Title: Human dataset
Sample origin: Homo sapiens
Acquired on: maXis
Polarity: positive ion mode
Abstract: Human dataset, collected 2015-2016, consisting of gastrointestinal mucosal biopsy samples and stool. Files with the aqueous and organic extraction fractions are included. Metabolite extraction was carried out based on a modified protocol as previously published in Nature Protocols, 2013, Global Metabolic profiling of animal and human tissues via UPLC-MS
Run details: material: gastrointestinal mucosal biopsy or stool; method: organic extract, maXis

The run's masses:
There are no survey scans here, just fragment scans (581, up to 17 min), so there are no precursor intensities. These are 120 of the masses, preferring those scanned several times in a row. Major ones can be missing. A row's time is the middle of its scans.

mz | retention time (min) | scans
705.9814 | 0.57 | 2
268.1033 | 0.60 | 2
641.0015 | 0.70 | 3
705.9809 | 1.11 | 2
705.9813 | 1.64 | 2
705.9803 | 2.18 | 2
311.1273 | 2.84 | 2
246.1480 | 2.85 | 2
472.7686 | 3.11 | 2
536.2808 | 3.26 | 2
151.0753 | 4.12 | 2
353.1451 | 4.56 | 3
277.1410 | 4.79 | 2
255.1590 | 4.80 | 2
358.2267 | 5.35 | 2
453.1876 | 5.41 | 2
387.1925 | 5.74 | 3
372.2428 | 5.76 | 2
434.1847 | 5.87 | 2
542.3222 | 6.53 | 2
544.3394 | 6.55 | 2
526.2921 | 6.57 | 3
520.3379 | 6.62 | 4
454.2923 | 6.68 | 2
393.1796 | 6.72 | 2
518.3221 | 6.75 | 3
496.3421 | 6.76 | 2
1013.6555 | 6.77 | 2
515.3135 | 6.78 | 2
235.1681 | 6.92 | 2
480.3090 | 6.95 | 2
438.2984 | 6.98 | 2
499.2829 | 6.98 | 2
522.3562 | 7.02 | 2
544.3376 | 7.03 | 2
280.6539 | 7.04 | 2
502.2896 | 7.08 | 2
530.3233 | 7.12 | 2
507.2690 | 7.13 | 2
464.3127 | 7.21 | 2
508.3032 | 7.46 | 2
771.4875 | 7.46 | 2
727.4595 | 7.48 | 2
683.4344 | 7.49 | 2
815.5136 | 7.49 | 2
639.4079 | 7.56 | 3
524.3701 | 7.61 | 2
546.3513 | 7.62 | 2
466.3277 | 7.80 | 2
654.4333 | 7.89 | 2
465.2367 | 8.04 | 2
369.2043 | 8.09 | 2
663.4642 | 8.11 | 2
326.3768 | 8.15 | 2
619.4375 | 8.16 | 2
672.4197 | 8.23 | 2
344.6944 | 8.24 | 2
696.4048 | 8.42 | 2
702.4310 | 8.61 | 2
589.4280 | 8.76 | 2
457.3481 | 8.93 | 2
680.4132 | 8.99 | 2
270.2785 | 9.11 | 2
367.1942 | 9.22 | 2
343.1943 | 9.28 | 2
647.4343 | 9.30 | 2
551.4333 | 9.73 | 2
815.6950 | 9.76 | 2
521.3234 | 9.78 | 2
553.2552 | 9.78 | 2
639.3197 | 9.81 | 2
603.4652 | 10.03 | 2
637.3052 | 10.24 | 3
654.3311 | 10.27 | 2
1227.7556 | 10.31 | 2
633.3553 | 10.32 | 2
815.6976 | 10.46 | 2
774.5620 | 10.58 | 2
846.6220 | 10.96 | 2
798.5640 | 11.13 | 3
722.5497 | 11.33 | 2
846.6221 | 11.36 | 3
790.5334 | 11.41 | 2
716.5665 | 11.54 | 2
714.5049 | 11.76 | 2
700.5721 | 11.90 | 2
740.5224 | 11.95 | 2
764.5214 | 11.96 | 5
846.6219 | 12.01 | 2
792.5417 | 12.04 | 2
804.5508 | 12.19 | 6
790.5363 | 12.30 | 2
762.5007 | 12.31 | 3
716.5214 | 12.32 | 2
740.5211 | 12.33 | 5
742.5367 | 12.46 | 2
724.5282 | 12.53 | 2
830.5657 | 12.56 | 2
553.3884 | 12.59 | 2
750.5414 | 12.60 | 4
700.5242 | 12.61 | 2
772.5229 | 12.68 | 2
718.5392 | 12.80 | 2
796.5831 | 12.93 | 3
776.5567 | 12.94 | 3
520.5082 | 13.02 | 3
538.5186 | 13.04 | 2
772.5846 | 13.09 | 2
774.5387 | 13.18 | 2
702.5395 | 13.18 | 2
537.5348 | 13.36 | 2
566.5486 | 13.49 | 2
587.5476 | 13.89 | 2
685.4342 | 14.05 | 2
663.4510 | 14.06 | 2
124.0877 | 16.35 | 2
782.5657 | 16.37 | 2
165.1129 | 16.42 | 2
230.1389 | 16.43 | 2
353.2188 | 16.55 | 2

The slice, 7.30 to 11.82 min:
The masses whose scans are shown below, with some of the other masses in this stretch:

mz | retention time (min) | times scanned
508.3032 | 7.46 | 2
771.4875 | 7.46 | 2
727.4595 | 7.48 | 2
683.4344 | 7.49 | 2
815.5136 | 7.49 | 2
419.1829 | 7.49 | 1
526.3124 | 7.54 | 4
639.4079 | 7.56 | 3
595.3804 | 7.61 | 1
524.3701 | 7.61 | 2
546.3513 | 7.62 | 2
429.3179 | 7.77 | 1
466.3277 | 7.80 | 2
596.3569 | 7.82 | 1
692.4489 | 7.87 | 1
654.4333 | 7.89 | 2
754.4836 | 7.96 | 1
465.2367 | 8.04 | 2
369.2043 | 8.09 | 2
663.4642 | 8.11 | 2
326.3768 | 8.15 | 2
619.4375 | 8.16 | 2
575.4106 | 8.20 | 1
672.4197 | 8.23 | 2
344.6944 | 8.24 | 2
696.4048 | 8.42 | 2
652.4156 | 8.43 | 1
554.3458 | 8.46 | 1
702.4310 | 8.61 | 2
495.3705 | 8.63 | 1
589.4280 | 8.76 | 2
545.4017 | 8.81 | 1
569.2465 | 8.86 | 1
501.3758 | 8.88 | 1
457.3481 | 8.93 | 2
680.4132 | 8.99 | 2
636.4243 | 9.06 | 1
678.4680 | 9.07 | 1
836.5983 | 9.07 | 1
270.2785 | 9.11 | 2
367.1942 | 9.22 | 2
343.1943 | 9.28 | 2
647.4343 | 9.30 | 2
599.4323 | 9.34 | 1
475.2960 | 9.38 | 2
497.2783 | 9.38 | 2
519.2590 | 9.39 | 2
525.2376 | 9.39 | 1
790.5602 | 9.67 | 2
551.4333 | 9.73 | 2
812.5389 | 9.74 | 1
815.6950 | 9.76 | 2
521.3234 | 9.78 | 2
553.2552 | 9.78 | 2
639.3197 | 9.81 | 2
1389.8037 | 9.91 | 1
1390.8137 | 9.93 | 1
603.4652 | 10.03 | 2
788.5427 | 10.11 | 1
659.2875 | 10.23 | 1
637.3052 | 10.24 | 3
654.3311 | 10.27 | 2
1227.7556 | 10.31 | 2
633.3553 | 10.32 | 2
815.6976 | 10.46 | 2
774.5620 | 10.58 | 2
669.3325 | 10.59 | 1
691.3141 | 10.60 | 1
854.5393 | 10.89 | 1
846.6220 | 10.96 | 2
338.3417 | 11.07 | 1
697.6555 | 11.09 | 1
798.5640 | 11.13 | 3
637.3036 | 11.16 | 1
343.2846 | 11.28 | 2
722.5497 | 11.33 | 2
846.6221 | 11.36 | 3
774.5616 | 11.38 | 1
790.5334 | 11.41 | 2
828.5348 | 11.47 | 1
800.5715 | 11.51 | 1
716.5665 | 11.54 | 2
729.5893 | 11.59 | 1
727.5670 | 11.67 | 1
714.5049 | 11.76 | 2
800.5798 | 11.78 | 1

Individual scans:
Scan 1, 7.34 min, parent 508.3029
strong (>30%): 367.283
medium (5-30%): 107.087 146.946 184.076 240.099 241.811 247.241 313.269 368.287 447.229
Fragment formulas: 367.283 C22H39O4+, 247.241 C18H31+. Tentative composition C24H47NO8P+.

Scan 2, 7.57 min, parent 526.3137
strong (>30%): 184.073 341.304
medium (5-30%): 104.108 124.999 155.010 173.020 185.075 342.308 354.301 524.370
Assigned ions: 341.304 C21H41O3+, 104.108 C5H14NO+. Lipid LPS 18:0 (C24H48NO9P, [M+H]+); chains and positions are not fixed.

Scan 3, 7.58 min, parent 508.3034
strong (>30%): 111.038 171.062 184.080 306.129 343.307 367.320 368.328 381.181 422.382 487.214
The ion is C24H47NO8P+. Another ion of the same compound would help confirm this.

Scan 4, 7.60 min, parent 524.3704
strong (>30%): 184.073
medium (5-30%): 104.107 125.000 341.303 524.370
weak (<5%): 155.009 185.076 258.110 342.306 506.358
Fragment formulas: 341.303 C21H41O3+, 104.107 C5H14NO+. Level 3: LPC 18:0 | C26H54NO7P | [M+H]+.

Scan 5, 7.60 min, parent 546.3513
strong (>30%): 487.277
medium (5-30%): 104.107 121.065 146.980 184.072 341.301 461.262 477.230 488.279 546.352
Appears at about the same time as scan 4, and the two masses fit one molecule, C26H54NO7P, as [M+H]+ there and [M+Na]+ here. Losses: C3H9N (trimethylamine) to 487.277. Marker ions: 104.107 choline. Level 3: C26H54NO7P | [M+Na]+ | LPC 18:0 or isomer. Belongs to lysophosphatidylcholine.

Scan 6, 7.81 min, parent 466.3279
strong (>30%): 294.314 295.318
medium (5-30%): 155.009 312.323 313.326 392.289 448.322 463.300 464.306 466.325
Ion C23H49NO6P+, likely [M+H]+ of C23H48NO6P; structure open. Class: Glycerophospholipids.
Candidates for C23H48NO6P [M+H]+, with the chance of each:
CCCCCCCCC=CCCCCCCCCNCCOP(=O)(O)OCC(O)CO (in silico), p=0.09
not listed, p=0.91

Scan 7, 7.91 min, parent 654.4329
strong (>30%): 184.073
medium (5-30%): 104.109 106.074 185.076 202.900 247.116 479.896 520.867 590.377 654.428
Assigned product ions: 590.377 C30H57NO8P+, 247.116 C11H19O6+. Tentative composition C32H65NO10P+.

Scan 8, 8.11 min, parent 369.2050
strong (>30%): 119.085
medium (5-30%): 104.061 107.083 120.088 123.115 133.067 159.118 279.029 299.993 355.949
Tentative composition C23H29O4+.

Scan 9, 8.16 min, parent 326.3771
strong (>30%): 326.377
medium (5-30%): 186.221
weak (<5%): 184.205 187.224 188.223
Assigned ions: 186.221 C12H28N+, 184.205 C12H26N+. Didecyl-dimethylammonium, CCCCCCCCCC[N+](C)(C)CCCCCCCCCC or a close isomer (C22H48N, [M]+). Class: Organonitrogen compounds.
Candidates for C22H48N [M]+, with the chance of each:
Didecyl-dimethylammonium, CCCCCCCCCC[N+](C)(C)CCCCCCCCCC, p=0.48
not listed, p=0.52

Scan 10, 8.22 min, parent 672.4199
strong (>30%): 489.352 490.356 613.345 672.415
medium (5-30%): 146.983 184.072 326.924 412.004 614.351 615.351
Fragment formulas: 613.345 C30H55NaO9P+, 146.983 C4H4O4P+. Probably PC 25:1;O, C33H64NO9P, as [M+Na]+.

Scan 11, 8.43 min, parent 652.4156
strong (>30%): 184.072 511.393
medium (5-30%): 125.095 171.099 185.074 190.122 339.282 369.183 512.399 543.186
Tentative composition C32H63NO10P+. This spectrum alone may not be enough to confirm it.

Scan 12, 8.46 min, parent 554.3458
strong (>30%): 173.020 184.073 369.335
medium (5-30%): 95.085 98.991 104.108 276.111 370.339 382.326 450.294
A weak lead: LPS 20:0, C26H52NO9P, [M+H]+. A better scan would help confirm this.

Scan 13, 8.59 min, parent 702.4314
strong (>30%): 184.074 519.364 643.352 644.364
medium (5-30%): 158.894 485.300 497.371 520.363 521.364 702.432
Fragments: 520.363 C30H50NO6+, 519.364 C31H51O6+, 485.300 C26H46O6P+. A weak lead: PC 28:3;O3, C36H66NO11P, [M+H-H2O]+.

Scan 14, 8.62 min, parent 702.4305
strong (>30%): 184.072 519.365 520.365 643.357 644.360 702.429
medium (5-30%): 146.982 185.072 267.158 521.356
Assigned product ions: 643.357 C31H57NaO10P+, 146.982 C2H5NaO4P+. The ion is C34H66NNaO10P+. Class: Glycerophospholipids.

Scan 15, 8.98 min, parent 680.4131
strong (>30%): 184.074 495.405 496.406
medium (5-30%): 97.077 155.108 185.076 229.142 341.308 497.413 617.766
Fragments: 497.413 C30H58O3P+, 495.405 C30H55O5+, 229.142 C12H21O4+. A weak lead: PS 27:1;O, C33H62NO11P, [M+H]+.

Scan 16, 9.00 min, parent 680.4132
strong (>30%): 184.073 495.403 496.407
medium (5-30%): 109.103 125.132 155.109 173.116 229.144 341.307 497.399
Fragments: 495.403 C30H55O5+, 229.144 C12H21O4+, 173.116 C9H17O3+, 125.132 C9H17+. A weak lead: PS 27:1;O, C33H62NO11P, [M+H]+.

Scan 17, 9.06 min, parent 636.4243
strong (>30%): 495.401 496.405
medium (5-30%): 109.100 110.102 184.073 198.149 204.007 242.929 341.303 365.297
Formula candidates: C32H63NO9P+, score 0.13. Mass differences fit C2H8NO4P to 495.401.

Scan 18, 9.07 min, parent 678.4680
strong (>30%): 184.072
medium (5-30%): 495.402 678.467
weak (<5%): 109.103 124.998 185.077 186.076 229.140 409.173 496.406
Ion C35H69NO9P+, likely [M+H]+ of C35H68NO9P; structure open. Class: Glycerophospholipids.

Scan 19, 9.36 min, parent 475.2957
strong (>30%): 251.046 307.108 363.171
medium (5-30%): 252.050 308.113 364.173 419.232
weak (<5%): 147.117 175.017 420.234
Fragment formulas: 419.232 C24H36O4P+, 363.171 C20H28O4P+, 307.108 C16H20O4P+, 251.046 C12H12O4P+. Ion C28H44O4P+, likely [M+H]+ of C28H43O4P; structure open. Class: Organic phosphoric acids and derivatives.

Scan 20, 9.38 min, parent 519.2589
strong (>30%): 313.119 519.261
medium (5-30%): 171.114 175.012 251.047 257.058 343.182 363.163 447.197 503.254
Comes out with scan 19, and together they fit one molecule, C28H43O4P, as [M+H]+ there and [M+2Na-H]+ here. Going by this scan only: No annotation.

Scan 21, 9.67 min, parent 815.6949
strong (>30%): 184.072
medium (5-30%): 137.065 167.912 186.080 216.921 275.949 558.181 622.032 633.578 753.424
Ion C47H96N2O6P+, likely [M+H]+ of C47H95N2O6P; structure open.

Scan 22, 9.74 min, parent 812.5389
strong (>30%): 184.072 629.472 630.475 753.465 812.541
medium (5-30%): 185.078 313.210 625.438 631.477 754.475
A weak lead: PC 34:2;O2, C42H80NO10P, [M+Na]+.

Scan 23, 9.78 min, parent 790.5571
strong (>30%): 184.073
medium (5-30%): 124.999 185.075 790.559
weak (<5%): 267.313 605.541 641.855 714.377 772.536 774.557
Comes out with scan 22, and the two masses fit one molecule, C42H80NO10P, as [M+Na]+ there and [M+H]+ here. So this ion is probably C42H81NO10P+.

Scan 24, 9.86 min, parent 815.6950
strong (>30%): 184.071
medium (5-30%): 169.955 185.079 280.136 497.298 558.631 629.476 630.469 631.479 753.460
SM 42:1;O2, C47H95N2O6P, [M+H]+; sphingomyelin by its class-specific fragments.

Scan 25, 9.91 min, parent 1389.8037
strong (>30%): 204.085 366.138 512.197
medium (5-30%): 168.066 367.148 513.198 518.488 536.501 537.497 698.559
Fragments: 366.138 C14H24NO10+, 204.085 C8H14NO5+. [M+H]+ of C66H120N2O28; a weak lead is Fuc-GA1 t18:0/16:1, CCCCCCC=CCCCCCCCC(=O)NC(COC1OC(CO)C(OC2OC(CO)C(OC3OC(CO)C(O)C(OC4OC(CO)C(O)C(O)C4OC4OC(C)C(O)C(O)C4O)C3NC(C)=O)C(O)C2O)C(O)C1O)C(O)C(O)CCCCCCCCCCCCCC or something close to it. Class: Sphingolipids.

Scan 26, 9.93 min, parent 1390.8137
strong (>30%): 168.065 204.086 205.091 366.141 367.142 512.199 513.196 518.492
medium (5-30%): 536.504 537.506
[M+H]+ of C66H120N2O28; a weak lead is Fuc-GA1 t18:0/16:1, CCCCCCC=CCCCCCCCC(=O)NC(COC1OC(CO)C(OC2OC(CO)C(OC3OC(CO)C(O)C(OC4OC(CO)C(O)C(O)C4OC4OC(C)C(O)C(O)C4O)C3NC(C)=O)C(O)C2O)C(O)C1O)C(O)C(O)CCCCCCCCCCCCCC or something close to it. Class: Sphingolipids. What was isolated is the M+1 isotope of that ion.

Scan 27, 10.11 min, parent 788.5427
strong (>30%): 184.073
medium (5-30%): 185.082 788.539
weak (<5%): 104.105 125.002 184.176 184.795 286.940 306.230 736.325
Ion C42H79NO10P+, likely [M+H]+ of C42H78NO10P; structure open. Class: Glycerophospholipids.

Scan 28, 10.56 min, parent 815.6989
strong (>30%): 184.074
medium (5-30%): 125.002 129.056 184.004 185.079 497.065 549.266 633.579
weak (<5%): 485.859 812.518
Lipid: SM 42:1;O2 (C47H95N2O6P, [M+H]+).

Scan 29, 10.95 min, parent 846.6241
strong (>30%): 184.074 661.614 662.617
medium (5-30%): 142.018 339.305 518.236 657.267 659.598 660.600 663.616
Fragment formulas: 661.614 C43H81O4+, 660.600 C39H83NO4P+, 659.598 C43H79O4+, 339.305 C25H39+. [M+H]+ of PS 40:1, C46H88NO10P (rule-based lipid annotation).

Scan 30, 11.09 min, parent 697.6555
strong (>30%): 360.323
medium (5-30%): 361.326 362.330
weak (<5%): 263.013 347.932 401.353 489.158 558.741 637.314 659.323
A weak lead: FA 22:1 amide, C22H43NO, [2M+Na]+. Another ion of the same compound would help confirm this.

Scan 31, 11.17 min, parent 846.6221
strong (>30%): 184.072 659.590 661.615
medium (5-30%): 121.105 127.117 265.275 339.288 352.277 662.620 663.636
Fragments: 661.615 C43H81O4+, 339.288 C21H39O3+. Level 3: PS 40:1 | C46H88NO10P | [M+H]+.

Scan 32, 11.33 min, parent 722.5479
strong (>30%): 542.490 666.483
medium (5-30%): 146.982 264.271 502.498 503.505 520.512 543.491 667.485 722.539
Probably HexCer 34:1;O2, C40H77NO8, as [M+Na]+. Another ion of the same compound would help confirm this.

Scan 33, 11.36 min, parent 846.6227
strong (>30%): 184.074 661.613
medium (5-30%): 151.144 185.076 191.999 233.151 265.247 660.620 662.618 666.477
PS 40:1, C46H88NO10P, [M+H]+; phosphatidylserine by its class-specific fragments. Sum composition; the individual chains are not resolved.

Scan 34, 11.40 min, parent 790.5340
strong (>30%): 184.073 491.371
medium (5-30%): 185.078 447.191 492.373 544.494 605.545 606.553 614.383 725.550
Fragment formulas: 614.383 C32H57NO8P+, 491.371 C30H51O5+. Tentative composition C45H77NO8P+. Class: Glycerophospholipids.

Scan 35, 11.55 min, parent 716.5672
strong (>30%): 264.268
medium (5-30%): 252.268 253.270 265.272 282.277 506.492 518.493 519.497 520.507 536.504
Assigned product ions: 518.493 C34H64NO2+, 264.268 C18H34N+, 252.268 C17H34N+. Ion C40H78NO9+, likely [M+H]+ of C40H77NO9; structure open. Class: Sphingolipids.

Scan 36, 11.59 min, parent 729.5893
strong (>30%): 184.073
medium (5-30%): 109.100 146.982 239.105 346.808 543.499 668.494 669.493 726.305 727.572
Probably SM 36:2;O2, C41H81N2O6P, as [M+H]+.

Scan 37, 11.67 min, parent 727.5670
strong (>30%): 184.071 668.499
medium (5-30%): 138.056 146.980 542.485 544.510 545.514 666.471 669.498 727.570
Tentative composition C39H81N2NaO6P+. Another ion of the same compound would help confirm this.

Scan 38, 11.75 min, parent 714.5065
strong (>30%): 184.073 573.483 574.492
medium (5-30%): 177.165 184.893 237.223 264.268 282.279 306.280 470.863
Assigned product ions: 574.492 C33H69NO4P+, 573.483 C37H65O4+. The ion is C39H73NO8P+. Class: Glycerophospholipids.

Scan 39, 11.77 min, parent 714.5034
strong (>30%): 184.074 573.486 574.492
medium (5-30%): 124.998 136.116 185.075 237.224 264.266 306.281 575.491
Fragments: 574.492 C33H69NO4P+, 573.486 C37H65O4+. The ion is C39H73NO8P+. Class: Glycerophospholipids.

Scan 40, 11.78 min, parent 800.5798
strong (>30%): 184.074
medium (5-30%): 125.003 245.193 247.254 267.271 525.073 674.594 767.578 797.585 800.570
Probably PC 36:3;O, C44H82NO9P, as [M+H]+.

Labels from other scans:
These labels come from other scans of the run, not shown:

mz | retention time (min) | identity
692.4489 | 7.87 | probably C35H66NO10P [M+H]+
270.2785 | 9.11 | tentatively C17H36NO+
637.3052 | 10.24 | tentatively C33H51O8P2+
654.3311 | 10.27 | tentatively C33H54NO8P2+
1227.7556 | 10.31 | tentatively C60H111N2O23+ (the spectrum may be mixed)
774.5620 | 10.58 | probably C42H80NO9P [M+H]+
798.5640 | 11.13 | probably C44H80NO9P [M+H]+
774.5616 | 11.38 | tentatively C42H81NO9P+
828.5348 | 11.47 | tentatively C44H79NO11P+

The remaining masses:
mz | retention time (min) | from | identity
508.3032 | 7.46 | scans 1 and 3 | tentatively C24H47NO8P+
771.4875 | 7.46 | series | likely an ethoxylated polymer, one of a series 44.026 Da apart in neutral mass
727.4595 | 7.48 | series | likely an ethoxylated polymer, one of a series 44.026 Da apart in neutral mass
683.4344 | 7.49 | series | likely an ethoxylated polymer, one of a series 44.026 Da apart in neutral mass
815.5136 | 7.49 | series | likely an ethoxylated polymer, one of a series 44.026 Da apart in neutral mass
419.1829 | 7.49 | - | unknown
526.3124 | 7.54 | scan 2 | LPS 18:0, C24H48NO9P [M+H]+
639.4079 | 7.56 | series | likely an ethoxylated polymer, one of a series 44.026 Da apart in neutral mass
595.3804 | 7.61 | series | likely an ethoxylated polymer, one of a series 44.026 Da apart in neutral mass
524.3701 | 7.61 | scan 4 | LPC 18:0, C26H54NO7P [M+H]+
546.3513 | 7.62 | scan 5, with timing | probably [M+Na]+ of the molecule that gives 524.3701 (LPC 18:0)
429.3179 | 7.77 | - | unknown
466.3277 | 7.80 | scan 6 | probably C23H48NO6P [M+H]+
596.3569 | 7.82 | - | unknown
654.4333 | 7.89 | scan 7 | tentatively C32H65NO10P+
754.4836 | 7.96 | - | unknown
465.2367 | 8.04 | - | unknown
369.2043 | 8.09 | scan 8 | tentatively C23H29O4+
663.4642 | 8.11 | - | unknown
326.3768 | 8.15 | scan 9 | Didecyl-dimethylammonium or an isomer, C22H48N [M]+, usually a lab contaminant
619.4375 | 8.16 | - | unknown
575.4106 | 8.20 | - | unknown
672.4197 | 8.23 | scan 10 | likely PC 25:1;O, C33H64NO9P [M+Na]+
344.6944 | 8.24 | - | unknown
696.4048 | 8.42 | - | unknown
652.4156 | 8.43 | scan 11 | tentatively C32H63NO10P+
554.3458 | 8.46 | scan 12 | tentatively LPS 20:0, C26H52NO9P [M+H]+
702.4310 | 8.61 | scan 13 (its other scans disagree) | tentatively PC 28:3;O3, C36H66NO11P [M+H-H2O]+
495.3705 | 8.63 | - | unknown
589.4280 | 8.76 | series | likely an ethoxylated polymer, one of a series 44.026 Da apart in neutral mass
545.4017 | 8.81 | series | likely an ethoxylated polymer, one of a series 44.026 Da apart in neutral mass
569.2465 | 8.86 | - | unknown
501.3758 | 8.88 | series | likely an ethoxylated polymer, one of a series 44.026 Da apart in neutral mass
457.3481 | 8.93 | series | likely an ethoxylated polymer, one of a series 44.026 Da apart in neutral mass
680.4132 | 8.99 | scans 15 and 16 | tentatively PS 27:1;O, C33H62NO11P [M+H]+
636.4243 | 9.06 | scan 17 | unknown
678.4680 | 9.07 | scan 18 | probably C35H68NO9P [M+H]+
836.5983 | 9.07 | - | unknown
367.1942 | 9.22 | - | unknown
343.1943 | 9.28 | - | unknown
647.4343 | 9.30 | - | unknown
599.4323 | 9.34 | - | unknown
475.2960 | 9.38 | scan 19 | probably C28H43O4P [M+H]+
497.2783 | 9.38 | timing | probably [M+Na]+ of the molecule that gives 475.2960 (C28H43O4P)
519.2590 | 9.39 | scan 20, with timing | probably [M+2Na-H]+ of the molecule that gives 475.2960 (C28H43O4P)
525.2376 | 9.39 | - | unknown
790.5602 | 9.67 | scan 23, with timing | probably [M+H]+ of the molecule that gives 812.5389 (tentatively PC 34:2;O2)
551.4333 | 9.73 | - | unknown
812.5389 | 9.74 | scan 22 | tentatively PC 34:2;O2, C42H80NO10P [M+Na]+
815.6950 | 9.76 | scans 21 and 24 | SM 42:1;O2, C47H95N2O6P [M+H]+
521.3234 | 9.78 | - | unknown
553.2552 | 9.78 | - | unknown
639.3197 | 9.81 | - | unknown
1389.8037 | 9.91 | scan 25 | tentatively Fuc-GA1 t18:0/16:1 or an isomer, C66H120N2O28 [M+H]+
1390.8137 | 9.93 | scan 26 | perhaps an isotope peak of C66H121N2O28+
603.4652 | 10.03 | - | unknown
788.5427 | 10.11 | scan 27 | probably C42H78NO10P [M+H]+
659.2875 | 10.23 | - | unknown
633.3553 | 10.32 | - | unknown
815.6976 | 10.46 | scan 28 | SM 42:1;O2, C47H95N2O6P [M+H]+
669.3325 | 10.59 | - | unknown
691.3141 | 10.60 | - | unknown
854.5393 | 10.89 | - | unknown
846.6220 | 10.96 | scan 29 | PS 40:1, C46H88NO10P [M+H]+
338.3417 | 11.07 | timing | probably [M+H]+ of the molecule that gives 697.6555 (tentatively FA 22:1 amide), usually a lab contaminant
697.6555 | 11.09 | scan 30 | tentatively FA 22:1 amide, C22H43NO [2M+Na]+, usually a lab contaminant
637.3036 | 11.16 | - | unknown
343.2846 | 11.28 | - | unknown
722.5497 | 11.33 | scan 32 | likely HexCer 34:1;O2, C40H77NO8 [M+Na]+
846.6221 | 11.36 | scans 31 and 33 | PS 40:1, C46H88NO10P [M+H]+
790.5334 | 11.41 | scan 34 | tentatively C45H77NO8P+
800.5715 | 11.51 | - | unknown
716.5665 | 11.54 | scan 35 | probably C40H77NO9 [M+H]+
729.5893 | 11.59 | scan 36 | likely SM 36:2;O2, C41H81N2O6P [M+H]+
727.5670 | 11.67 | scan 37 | tentatively C39H81N2NaO6P+
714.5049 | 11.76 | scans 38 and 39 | C39H73NO8P+
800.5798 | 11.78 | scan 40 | likely PC 36:3;O, C44H82NO9P [M+H]+

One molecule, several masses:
- At 7.61 min, 2 masses probably come from one molecule, LPC 18:0 (C26H54NO7P): 524.3701 [M+H]+ and 546.3513 [M+Na]+.
- At 9.38 min, 3 masses probably come from one molecule, C28H43O4P: 475.2960 [M+H]+, 497.2783 [M+Na]+ and 519.2590 [M+2Na-H]+.
- At 9.74 min, 2 masses probably come from one molecule, tentatively PC 34:2;O2 (C42H80NO10P): 812.5389 [M+Na]+ and 790.5602 [M+H]+.
- At 11.09 min, 2 masses probably come from one molecule, tentatively FA 22:1 amide (C22H43NO), usually a lab contaminant: 697.6555 [2M+Na]+ and 338.3417 [M+H]+.